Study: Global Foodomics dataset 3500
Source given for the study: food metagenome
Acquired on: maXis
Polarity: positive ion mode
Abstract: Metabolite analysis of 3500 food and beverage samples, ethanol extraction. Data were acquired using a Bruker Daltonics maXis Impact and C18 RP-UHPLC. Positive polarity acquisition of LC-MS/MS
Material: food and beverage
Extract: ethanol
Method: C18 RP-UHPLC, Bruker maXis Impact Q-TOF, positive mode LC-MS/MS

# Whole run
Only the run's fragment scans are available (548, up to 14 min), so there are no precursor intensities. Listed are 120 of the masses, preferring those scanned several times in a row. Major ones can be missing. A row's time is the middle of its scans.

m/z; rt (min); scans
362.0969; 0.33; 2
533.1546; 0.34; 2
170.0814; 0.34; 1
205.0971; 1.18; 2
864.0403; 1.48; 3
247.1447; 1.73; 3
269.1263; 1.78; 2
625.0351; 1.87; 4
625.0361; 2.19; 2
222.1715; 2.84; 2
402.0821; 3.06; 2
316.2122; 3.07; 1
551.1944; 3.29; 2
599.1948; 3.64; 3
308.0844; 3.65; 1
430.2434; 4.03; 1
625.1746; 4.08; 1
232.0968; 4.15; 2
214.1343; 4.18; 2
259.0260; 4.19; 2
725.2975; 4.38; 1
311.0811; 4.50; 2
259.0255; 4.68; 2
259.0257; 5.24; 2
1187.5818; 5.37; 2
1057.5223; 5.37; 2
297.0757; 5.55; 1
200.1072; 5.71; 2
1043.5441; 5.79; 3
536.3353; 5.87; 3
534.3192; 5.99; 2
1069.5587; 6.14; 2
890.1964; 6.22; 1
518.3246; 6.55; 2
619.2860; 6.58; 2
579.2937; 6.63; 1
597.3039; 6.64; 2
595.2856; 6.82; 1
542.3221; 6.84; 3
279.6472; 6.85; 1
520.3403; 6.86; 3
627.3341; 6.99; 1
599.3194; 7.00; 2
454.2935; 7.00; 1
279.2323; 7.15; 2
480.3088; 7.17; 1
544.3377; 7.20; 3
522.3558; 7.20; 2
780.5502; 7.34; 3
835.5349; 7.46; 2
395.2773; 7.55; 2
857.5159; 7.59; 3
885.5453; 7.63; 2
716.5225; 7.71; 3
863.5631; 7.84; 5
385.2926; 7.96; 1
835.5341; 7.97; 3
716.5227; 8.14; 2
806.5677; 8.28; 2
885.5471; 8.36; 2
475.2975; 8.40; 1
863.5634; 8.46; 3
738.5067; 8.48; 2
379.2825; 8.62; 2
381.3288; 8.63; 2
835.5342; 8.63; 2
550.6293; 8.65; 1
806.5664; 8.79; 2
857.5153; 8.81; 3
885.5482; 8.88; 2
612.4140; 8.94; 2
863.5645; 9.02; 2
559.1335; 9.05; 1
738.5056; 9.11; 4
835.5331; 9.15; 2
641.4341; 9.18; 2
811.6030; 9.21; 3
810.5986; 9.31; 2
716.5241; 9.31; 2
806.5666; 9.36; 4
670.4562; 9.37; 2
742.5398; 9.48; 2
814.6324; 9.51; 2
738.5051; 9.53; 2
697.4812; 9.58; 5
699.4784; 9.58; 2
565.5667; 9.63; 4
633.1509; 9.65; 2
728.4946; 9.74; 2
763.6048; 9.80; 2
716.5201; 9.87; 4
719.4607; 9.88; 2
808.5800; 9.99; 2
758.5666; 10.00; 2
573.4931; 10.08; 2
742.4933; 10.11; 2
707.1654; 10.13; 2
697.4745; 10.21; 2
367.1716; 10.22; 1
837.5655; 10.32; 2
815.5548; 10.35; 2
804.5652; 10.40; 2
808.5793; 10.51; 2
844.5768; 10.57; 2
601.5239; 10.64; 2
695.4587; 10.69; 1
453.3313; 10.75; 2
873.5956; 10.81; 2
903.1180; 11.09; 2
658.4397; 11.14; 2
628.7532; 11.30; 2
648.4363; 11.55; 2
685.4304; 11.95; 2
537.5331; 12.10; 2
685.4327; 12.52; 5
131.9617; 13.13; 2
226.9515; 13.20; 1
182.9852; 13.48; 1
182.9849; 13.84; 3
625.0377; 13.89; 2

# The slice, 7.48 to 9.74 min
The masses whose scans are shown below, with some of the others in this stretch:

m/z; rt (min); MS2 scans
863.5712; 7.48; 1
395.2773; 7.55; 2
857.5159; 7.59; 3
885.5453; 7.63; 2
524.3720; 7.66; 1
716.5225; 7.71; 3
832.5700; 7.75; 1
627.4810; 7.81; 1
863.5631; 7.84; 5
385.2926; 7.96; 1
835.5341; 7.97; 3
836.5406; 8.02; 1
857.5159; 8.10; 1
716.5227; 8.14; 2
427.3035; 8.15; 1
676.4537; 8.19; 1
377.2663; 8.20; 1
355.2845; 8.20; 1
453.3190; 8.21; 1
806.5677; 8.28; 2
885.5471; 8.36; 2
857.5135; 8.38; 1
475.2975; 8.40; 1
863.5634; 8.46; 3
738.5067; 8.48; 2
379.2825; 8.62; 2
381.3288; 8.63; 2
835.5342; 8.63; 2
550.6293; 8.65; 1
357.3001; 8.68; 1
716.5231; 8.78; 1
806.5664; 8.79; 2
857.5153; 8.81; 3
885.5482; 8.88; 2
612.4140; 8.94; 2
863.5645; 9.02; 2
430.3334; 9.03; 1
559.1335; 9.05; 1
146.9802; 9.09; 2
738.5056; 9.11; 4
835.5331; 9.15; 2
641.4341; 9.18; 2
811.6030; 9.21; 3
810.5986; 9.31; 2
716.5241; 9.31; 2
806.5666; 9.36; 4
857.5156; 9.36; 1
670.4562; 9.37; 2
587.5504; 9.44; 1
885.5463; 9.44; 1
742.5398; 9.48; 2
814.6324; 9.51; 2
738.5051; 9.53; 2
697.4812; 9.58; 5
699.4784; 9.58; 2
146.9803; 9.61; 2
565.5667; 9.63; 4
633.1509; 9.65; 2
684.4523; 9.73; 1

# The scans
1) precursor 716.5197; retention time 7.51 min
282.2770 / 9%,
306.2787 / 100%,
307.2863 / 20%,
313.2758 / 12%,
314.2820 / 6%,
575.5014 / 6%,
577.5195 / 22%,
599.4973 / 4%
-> Ion C39H75NO8P+, likely [M+H]+ of C39H74NO8P; structure open. Confidence 0.96.
Annotated peaks: 306.2787 C20H36NO+ | 313.2758 C22H35N+• | 575.5014 C37H67O4+ | 577.5195 C37H69O4+

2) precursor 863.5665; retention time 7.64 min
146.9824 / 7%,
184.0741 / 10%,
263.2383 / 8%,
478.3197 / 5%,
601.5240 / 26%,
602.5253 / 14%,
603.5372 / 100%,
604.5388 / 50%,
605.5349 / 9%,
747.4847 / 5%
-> Likely the lipid PI 36:2 (C45H83O13P, [M+H]+). Another ion of the same compound would help confirm this. Confidence 0.88.
Annotated peaks: 602.5253 C39H70O4+• | 603.5372 C39H71O4+ | 605.5349 C35H73O7+

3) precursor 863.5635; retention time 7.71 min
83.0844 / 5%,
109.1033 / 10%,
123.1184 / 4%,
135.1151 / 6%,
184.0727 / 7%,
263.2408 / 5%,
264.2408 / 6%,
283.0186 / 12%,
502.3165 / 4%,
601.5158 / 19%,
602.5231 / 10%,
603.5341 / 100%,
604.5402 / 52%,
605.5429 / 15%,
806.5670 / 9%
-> Ion C45H84O13P+, likely [M+H]+ of C45H83O13P; structure open. This scan alone may not settle the call. Confidence 0.90.
Annotated peaks: 603.5341 C39H71O4+ | 604.5402 C39H72O4+•

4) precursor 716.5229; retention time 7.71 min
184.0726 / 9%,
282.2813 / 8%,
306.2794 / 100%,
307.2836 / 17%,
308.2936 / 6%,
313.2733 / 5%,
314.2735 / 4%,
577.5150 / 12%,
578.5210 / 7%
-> Ion C39H75NO8P+, likely [M+H]+ of C39H74NO8P; structure open. Confidence 0.97.
Annotated peaks: 184.0726 C5H15NO4P+ | 306.2794 C20H36NO+ | 308.2936 C20H38NO+ | 313.2733 C19H37O3+

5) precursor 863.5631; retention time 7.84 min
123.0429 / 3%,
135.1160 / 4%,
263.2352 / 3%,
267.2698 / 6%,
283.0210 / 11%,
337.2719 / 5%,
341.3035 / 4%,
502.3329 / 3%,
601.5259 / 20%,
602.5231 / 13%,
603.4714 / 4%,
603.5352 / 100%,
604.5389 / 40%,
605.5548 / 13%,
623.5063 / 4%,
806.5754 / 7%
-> Ion C45H84O13P+, likely [M+H]+ of C45H83O13P; structure open. This scan alone may not settle the call. Confidence 0.91.
Annotated peaks: 135.1160 C10H15+ | 283.0210 C8H12O9P+ | 341.3035 C21H41O3+ | 603.5352 C39H71O4+

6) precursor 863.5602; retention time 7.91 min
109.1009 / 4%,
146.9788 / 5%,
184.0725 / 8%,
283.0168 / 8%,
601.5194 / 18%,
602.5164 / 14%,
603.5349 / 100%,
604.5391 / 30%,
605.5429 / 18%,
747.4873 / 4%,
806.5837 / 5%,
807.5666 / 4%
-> Ion C45H84O13P+, likely [M+H]+ of C45H83O13P; structure open. Confidence 0.78.
Annotated peaks: 109.1009 C8H13+ | 283.0168 C15H8O4P+ | 601.5194 C39H69O4+ | 603.5349 C39H71O4+

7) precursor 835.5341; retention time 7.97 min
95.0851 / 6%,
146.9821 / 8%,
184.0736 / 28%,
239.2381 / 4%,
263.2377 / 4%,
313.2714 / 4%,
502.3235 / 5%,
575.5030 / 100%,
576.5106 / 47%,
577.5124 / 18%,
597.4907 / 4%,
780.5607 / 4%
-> A weak lead: PI 34:2, C43H79O13P, [M+H]+. Confidence 0.56.
Annotated peaks: 95.0851 C7H11+ | 575.5030 C37H67O4+ | 576.5106 C37H68O4+•

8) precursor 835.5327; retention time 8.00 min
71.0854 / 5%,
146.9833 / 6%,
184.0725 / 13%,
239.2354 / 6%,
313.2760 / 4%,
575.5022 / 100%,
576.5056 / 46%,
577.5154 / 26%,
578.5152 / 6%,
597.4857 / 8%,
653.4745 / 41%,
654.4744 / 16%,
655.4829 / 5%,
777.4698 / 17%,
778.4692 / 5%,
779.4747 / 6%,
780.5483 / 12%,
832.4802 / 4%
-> A weak lead: PI 34:2, C43H79O13P, [M+H]+. Confidence 0.54.
Annotated peaks: 71.0854 C5H11+ | 146.9833 C4H4O4P+ | 575.5022 C37H67O4+ | 597.4857 C32H70O7P+ | 654.4744 C41H67O4P+• | 655.4829 C41H68O4P+

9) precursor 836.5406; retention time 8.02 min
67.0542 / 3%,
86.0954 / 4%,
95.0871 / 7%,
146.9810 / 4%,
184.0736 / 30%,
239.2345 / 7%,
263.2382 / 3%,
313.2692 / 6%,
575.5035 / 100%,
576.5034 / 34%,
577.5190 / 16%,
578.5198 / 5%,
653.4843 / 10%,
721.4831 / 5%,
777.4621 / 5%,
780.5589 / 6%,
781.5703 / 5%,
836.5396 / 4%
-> A weak lead: PI 34:2, C43H79O13P, [M+H]+. What was isolated is the M+1 isotope of that ion. Confidence 0.68.

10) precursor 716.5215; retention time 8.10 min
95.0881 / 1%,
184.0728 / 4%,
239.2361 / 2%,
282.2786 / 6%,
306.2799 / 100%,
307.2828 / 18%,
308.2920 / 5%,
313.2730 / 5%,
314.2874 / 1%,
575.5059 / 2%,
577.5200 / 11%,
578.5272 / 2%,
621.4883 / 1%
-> Ion C39H75NO8P+, likely [M+H]+ of C39H74NO8P; structure open. Confidence 0.97.
Annotated peaks: 184.0728 C5H15NO4P+ | 282.2786 C18H36NO+ | 306.2799 C20H36NO+ | 313.2730 C19H37O3+ | 577.5200 C37H69O4+

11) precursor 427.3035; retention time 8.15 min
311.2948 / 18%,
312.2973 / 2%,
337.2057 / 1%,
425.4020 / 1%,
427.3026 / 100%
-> Ion C22H44NaO6+, likely [M+Na]+ of C22H44O6; structure open. Confidence 0.90. Class: Glycerolipids. Another ion of the same compound would help confirm this.
Annotated peaks: 311.2948 C20H39O2+ | 427.3026 C22H44NaO6+ precursor

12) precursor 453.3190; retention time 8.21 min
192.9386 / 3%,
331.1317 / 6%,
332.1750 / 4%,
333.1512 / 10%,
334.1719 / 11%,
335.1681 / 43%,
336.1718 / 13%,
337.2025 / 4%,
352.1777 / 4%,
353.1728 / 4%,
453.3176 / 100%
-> Composition C24H46NaO6+; not identified further. Another ion of the same compound would help confirm this.

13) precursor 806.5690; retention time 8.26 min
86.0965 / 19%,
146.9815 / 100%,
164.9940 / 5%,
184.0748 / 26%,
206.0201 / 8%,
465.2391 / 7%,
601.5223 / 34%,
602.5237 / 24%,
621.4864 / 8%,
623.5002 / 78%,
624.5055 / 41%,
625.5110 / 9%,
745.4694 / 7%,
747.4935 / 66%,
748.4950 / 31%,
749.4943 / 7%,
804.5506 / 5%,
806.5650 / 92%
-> Tentative composition C44H82NNaO8P+. Confidence 0.74. Class: Glycerophospholipids.
Annotated peaks: 86.0965 C5H12N+ | 146.9815 C2H5NaO4P+ | 184.0748 C12H10NO+ | 465.2391 C23H39NaO6P+ | 601.5223 C42H67NO+• | 747.4935 C41H73NaO8P+ (loss of C3H9N) | 806.5650 C44H82NNaO8P+ precursor

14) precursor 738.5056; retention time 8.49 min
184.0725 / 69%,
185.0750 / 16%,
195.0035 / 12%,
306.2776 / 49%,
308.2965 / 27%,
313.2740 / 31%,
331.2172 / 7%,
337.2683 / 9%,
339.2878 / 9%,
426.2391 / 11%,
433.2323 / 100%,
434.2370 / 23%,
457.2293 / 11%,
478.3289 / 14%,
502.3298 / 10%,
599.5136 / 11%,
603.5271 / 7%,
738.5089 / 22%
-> Composition C39H74NNaO8P+; not identified further. Confidence 0.98.
Annotated peaks: 195.0035 C3H9NaO6P+ | 306.2776 C18H37NNaO+ | 313.2740 C19H37O3+ | 433.2323 C19H39NaO7P+ | 502.3298 C26H49NO6P+ | 738.5089 C39H74NNaO8P+ precursor

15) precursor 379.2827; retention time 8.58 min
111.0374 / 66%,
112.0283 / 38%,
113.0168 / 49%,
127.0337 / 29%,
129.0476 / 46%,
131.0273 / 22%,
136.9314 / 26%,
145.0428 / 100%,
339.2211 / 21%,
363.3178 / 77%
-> Composition C21H40NaO4+; not identified further. Another ion of the same compound would help confirm this. Some main peaks are unassigned, so the spectrum may be mixed.

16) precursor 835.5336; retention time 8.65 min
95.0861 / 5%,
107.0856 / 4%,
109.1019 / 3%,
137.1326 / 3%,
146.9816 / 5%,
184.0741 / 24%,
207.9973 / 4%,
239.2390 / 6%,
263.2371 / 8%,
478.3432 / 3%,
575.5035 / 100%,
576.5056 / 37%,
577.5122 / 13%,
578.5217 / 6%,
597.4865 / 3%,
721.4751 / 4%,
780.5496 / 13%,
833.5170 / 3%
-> A weak lead: PI 34:2, C43H79O13P, [M+H]+. Confidence 0.56.
Annotated peaks: 95.0861 C7H11+ | 263.2371 C18H31O+ | 575.5035 C37H67O4+

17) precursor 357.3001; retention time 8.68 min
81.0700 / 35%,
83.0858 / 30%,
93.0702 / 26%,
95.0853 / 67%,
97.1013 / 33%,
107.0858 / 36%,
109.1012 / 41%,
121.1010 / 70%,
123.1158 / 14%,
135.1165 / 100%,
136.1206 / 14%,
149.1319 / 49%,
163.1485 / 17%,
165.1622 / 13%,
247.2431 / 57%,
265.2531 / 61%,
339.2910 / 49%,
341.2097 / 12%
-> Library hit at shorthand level: MG 18:1 | C21H40O4 | [M+H]+.
Annotated peaks: 81.0700 C6H9+ | 83.0858 C6H11+ | 93.0702 C7H9+ | 95.0853 C7H11+ | 97.1013 C7H13+ | 107.0858 C8H11+ | 109.1012 C8H13+ | 121.1010 C9H13+ | 135.1165 C10H15+ | 149.1319 C11H17+ | 163.1485 C12H19+ | 247.2431 C18H31+ | 265.2531 C18H33O+ (loss of C3H8O3)

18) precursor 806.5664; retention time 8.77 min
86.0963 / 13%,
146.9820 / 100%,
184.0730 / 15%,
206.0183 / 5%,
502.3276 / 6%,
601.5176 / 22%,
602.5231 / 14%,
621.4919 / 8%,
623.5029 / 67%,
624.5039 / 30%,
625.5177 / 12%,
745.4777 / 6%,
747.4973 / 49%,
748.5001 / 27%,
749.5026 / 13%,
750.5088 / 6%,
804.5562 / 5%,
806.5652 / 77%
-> Tentative composition C44H82NNaO8P+. Confidence 0.74.
Annotated peaks: 86.0963 C5H12N+ | 146.9820 C2H5NaO4P+ | 206.0183 C4H10NNaO5P+ | 748.5001 C41H74NaO8P+• | 806.5652 C44H82NNaO8P+ precursor

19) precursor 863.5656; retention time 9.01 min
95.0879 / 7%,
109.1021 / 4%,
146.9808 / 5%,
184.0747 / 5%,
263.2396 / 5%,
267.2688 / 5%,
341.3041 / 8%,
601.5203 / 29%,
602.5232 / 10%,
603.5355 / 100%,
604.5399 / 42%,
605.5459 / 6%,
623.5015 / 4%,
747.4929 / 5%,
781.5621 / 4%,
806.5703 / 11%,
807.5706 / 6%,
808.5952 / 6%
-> A weak lead: PI 36:2, C45H83O13P, [M+H]+. Another ion of the same compound would help confirm this. Confidence 0.53.
Annotated peaks: 109.1021 C8H13+ | 267.2688 C18H35O+ | 341.3041 C21H41O3+ | 601.5203 C39H69O4+ | 603.5355 C39H71O4+ | 623.5015 C34H72O7P+ | 747.4929 C43H72O8P+ | 781.5621 C41H82O11P+ (loss of C4H2O2)

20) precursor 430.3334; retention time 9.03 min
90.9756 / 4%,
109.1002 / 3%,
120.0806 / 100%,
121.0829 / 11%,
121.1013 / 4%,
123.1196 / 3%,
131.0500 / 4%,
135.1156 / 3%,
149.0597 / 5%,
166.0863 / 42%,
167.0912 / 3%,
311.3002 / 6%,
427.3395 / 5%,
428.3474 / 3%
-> Ion C27H44NO3+, likely [M+H]+ of C27H43NO3; structure open. Confidence 0.98.
Annotated peaks: 120.0806 C8H10N+ | 121.1013 C9H13+ | 131.0500 C9H7O+ | 149.0597 C9H9O2+ | 166.0863 C9H12NO2+

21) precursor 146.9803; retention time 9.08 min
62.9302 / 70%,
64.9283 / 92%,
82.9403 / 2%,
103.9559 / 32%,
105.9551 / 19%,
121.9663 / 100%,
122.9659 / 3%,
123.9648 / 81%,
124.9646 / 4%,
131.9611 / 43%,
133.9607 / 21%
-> Likely inorganic or metal-containing ion. Confidence 0.80.

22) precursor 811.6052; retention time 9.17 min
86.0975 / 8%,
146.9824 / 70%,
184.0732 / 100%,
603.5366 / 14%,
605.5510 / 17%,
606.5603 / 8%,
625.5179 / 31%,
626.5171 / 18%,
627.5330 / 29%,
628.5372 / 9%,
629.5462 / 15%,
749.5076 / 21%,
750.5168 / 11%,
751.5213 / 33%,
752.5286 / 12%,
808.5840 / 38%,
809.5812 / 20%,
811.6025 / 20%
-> Tentative composition C44H86NNaO8P+. What was isolated is the M+1 isotope of that ion. Confidence 0.65.

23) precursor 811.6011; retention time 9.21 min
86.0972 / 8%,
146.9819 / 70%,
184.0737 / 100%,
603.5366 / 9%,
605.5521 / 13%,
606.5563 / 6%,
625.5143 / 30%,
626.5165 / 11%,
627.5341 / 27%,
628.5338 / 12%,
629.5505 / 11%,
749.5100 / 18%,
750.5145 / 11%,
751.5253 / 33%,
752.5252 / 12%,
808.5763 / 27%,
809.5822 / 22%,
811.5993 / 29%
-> Tentative composition C44H86NNaO8P+. What was isolated is the M+1 isotope of that ion. Confidence 0.71.

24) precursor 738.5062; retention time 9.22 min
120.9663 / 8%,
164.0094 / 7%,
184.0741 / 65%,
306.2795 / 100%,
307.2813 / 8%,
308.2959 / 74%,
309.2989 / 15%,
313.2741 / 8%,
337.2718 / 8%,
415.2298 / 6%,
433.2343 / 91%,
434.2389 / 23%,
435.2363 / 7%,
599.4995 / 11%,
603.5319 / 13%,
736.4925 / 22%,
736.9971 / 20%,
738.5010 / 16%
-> Composition C39H74NNaO8P+; not identified further. This scan alone may not settle the call. Confidence 0.93.
Annotated peaks: 306.2795 C20H36NO+ | 308.2959 C20H38NO+ | 313.2741 C19H37O3+ | 337.2718 C19H38NaO3+ | 599.4995 C37H68NaO4+ | 603.5319 C37H72NaO4+ | 738.5010 C39H74NNaO8P+ precursor

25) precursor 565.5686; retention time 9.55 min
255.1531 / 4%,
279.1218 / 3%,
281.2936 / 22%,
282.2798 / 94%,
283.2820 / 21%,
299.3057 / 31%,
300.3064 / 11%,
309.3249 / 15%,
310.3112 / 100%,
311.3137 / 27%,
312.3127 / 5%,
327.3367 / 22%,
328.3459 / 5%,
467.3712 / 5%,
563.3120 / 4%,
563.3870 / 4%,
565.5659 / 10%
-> Tentatively N-[2-(hexadecanoylamino)ethyl]octadecanamide, CCCCCCCCCCCCCCCCCC(=O)NCCNC(=O)CCCCCCCCCCCCCCC or a related isomer (C36H72N2O2, [M+H]+). Confidence 0.52. Class: Fatty Acyls.
Annotated peaks: 282.2798 C18H36NO+ | 299.3057 C18H39N2O+ | 310.3112 C20H40NO+ | 327.3367 C20H43N2O+ | 565.5659 C36H73N2O2+ precursor
Chance of each structure for C36H72N2O2 [M+H]+: N-[2-(hexadecanoylamino)ethyl]octadecanamide, CCCCCCCCCCCCCCCCCC(=O)NCCNC(=O)CCCCCCCCCCCCCCC (43%) | other (57%)

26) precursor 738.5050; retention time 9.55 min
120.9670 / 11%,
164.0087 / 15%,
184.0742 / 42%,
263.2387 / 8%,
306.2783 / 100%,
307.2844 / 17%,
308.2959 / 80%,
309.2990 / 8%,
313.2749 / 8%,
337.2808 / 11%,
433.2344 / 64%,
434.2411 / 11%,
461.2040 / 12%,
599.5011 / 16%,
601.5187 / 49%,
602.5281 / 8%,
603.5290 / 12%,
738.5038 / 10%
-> Tentative composition C39H74NNaO8P+. Confidence 0.71.
Annotated peaks: 164.0087 C2H8NNaO4P+ | 306.2783 C20H36NO+ | 308.2959 C20H38NO+ | 313.2749 C19H37O3+ | 599.5011 C37H68NaO4+ | 602.5281 C35H73NO4P+ | 738.5038 C39H74NNaO8P+ precursor

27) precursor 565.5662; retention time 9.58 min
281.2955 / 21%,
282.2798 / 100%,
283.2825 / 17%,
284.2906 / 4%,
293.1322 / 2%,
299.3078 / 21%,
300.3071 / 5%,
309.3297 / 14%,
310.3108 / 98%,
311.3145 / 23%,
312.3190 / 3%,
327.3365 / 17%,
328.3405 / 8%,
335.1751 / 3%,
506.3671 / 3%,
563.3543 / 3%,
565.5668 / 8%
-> Tentative composition C36H73N2O2+. The call may need more than this one scan. Confidence 0.83.
Annotated peaks: 281.2955 C18H37N2+ | 282.2798 C18H36NO+ | 310.3108 C20H40NO+ | 327.3365 C20H43N2O+ | 565.5668 C36H73N2O2+ precursor
Chance of each structure for C36H72N2O2 [M+H]+: N-[2-(hexadecanoylamino)ethyl]octadecanamide, CCCCCCCCCCCCCCCCCC(=O)NCCNC(=O)CCCCCCCCCCCCCCC (11%) | CCCCCCCCCCCCCCCC(=O)NCCN(CC)C(=O)CCCCCCCCCCCCCCC (in silico) (5%) | other (84%)

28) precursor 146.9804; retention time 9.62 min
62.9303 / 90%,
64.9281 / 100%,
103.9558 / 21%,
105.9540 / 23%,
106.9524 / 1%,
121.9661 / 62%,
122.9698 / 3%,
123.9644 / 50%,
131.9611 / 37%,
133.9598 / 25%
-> Likely inorganic or metal-containing ion. Confidence 0.80.

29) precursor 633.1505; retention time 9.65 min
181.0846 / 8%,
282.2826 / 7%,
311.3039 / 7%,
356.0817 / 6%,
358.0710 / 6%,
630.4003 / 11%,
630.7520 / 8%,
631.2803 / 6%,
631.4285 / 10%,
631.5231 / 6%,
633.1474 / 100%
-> Likely siloxane background ion. This scan alone may not settle the call. Confidence 0.93.

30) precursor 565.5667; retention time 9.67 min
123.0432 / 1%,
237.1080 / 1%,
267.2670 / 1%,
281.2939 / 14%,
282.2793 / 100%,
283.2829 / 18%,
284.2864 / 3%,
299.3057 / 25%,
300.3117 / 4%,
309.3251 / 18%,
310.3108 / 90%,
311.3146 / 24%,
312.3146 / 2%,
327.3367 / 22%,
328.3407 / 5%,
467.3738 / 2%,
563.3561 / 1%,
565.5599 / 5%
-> Tentatively N-[2-(hexadecanoylamino)ethyl]octadecanamide, CCCCCCCCCCCCCCCCCC(=O)NCCNC(=O)CCCCCCCCCCCCCCC or a related isomer (C36H72N2O2, [M+H]+). Confidence 0.52.
Annotated peaks: 281.2939 C18H37N2+ | 282.2793 C18H36NO+ | 299.3057 C18H39N2O+ | 309.3251 C20H41N2+ | 310.3108 C20H40NO+ | 327.3367 C20H43N2O+ | 565.5599 C36H73N2O2+ precursor
Chance of each structure for C36H72N2O2 [M+H]+: N-[2-(hexadecanoylamino)ethyl]octadecanamide, CCCCCCCCCCCCCCCCCC(=O)NCCNC(=O)CCCCCCCCCCCCCCC (43%) | other (57%)

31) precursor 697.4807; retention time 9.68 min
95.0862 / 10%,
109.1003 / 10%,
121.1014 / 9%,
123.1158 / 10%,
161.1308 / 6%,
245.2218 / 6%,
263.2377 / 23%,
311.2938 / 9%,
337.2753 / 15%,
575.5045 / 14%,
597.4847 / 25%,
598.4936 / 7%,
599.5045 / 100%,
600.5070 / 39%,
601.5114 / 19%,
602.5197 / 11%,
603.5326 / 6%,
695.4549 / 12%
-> Ion C39H70O8P+, likely [M+H]+ of C39H69O8P; structure open. Confidence 0.86.
Annotated peaks: 95.0862 C7H11+ | 109.1003 C8H13+ | 121.1014 C9H13+ | 123.1158 C9H15+ | 263.2377 C18H31O+ | 311.2938 C20H39O2+ | 575.5045 C37H67O4+ | 599.5045 C39H67O4+ (loss of H3PO4)

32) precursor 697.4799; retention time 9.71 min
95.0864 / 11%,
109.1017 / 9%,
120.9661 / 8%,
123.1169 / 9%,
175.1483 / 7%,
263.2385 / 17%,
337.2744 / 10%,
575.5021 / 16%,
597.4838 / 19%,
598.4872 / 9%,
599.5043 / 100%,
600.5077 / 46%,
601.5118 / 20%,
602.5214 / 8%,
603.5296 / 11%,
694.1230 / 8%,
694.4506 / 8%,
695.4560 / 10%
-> Ion C39H70O8P+, likely [M+H]+ of C39H69O8P; structure open. Confidence 0.98. Class: Glycerophospholipids.
Annotated peaks: 95.0864 C7H11+ | 109.1017 C8H13+ | 123.1169 C9H15+ | 175.1483 C13H19+ | 337.2744 C21H37O3+ | 575.5021 C37H67O4+ | 599.5043 C39H67O4+ (loss of H3PO4)

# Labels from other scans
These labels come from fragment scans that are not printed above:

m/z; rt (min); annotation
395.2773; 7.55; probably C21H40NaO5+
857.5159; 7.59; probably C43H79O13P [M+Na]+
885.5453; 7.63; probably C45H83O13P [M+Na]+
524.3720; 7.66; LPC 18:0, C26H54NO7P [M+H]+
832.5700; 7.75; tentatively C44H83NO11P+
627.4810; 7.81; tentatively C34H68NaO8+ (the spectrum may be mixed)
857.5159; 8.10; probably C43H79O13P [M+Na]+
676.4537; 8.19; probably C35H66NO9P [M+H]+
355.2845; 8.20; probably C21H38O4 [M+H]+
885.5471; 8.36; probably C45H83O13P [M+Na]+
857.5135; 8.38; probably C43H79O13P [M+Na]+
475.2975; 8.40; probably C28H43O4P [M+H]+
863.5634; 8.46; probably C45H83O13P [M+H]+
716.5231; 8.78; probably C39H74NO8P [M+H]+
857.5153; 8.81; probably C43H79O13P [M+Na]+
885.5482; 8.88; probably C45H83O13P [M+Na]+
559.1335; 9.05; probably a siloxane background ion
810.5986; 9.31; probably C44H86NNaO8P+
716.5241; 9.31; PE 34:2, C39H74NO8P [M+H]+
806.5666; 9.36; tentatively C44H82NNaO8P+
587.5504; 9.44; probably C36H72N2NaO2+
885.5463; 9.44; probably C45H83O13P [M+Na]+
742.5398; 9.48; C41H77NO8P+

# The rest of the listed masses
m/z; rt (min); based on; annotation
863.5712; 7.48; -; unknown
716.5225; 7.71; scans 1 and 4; probably C39H74NO8P [M+H]+
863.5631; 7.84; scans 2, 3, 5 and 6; likely PI 36:2, C45H83O13P [M+H]+
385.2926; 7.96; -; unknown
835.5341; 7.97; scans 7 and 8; tentatively PI 34:2, C43H79O13P [M+H]+
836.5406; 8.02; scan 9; perhaps an isotope peak of C43H80O13P+
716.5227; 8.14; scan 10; probably C39H74NO8P [M+H]+
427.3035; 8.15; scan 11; probably C22H44O6 [M+Na]+
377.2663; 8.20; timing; probably [M+Na]+ of the molecule that gives 355.2845 (C21H38O4)
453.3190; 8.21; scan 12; probably C24H46NaO6+
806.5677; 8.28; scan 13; tentatively C44H82NNaO8P+
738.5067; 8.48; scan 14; C39H74NNaO8P+
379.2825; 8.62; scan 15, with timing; probably [M+Na]+ of the molecule that gives 357.3001 (putatively MG 18:1)
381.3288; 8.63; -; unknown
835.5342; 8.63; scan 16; tentatively PI 34:2, C43H79O13P [M+H]+
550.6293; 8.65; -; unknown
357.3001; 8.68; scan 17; putatively MG 18:1, C21H40O4 [M+H]+
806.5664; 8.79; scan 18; tentatively C44H82NNaO8P+
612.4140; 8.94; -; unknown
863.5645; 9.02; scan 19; tentatively PI 36:2, C45H83O13P [M+H]+
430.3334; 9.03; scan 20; probably C27H43NO3 [M+H]+
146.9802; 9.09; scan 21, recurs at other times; probably an inorganic or metal-containing ion (perhaps background, or a peak's tail)
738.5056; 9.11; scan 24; probably C39H74NNaO8P+
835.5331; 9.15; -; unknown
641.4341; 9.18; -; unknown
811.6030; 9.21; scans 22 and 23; perhaps an isotope peak of C44H86NNaO8P+
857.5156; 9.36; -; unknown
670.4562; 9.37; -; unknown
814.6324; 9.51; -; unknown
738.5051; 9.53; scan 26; tentatively C39H74NNaO8P+
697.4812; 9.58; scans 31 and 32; probably C39H69O8P [M+H]+
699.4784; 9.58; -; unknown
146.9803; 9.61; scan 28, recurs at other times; probably an inorganic or metal-containing ion (perhaps background, or a peak's tail)
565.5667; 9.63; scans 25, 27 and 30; tentatively N-[2-(hexadecanoylamino)ethyl]octadecanamide or an isomer, C36H72N2O2 [M+H]+, usually a lab contaminant
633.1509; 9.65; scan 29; probably a siloxane background ion
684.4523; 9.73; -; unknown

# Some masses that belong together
- At 8.20 min, 2 masses probably come from one molecule, C21H38O4: 355.2845 [M+H]+ and 377.2663 [M+Na]+.
- At 8.68 min, 2 masses probably come from one molecule, putatively MG 18:1 (C21H40O4): 357.3001 [M+H]+ and 379.2825 [M+Na]+.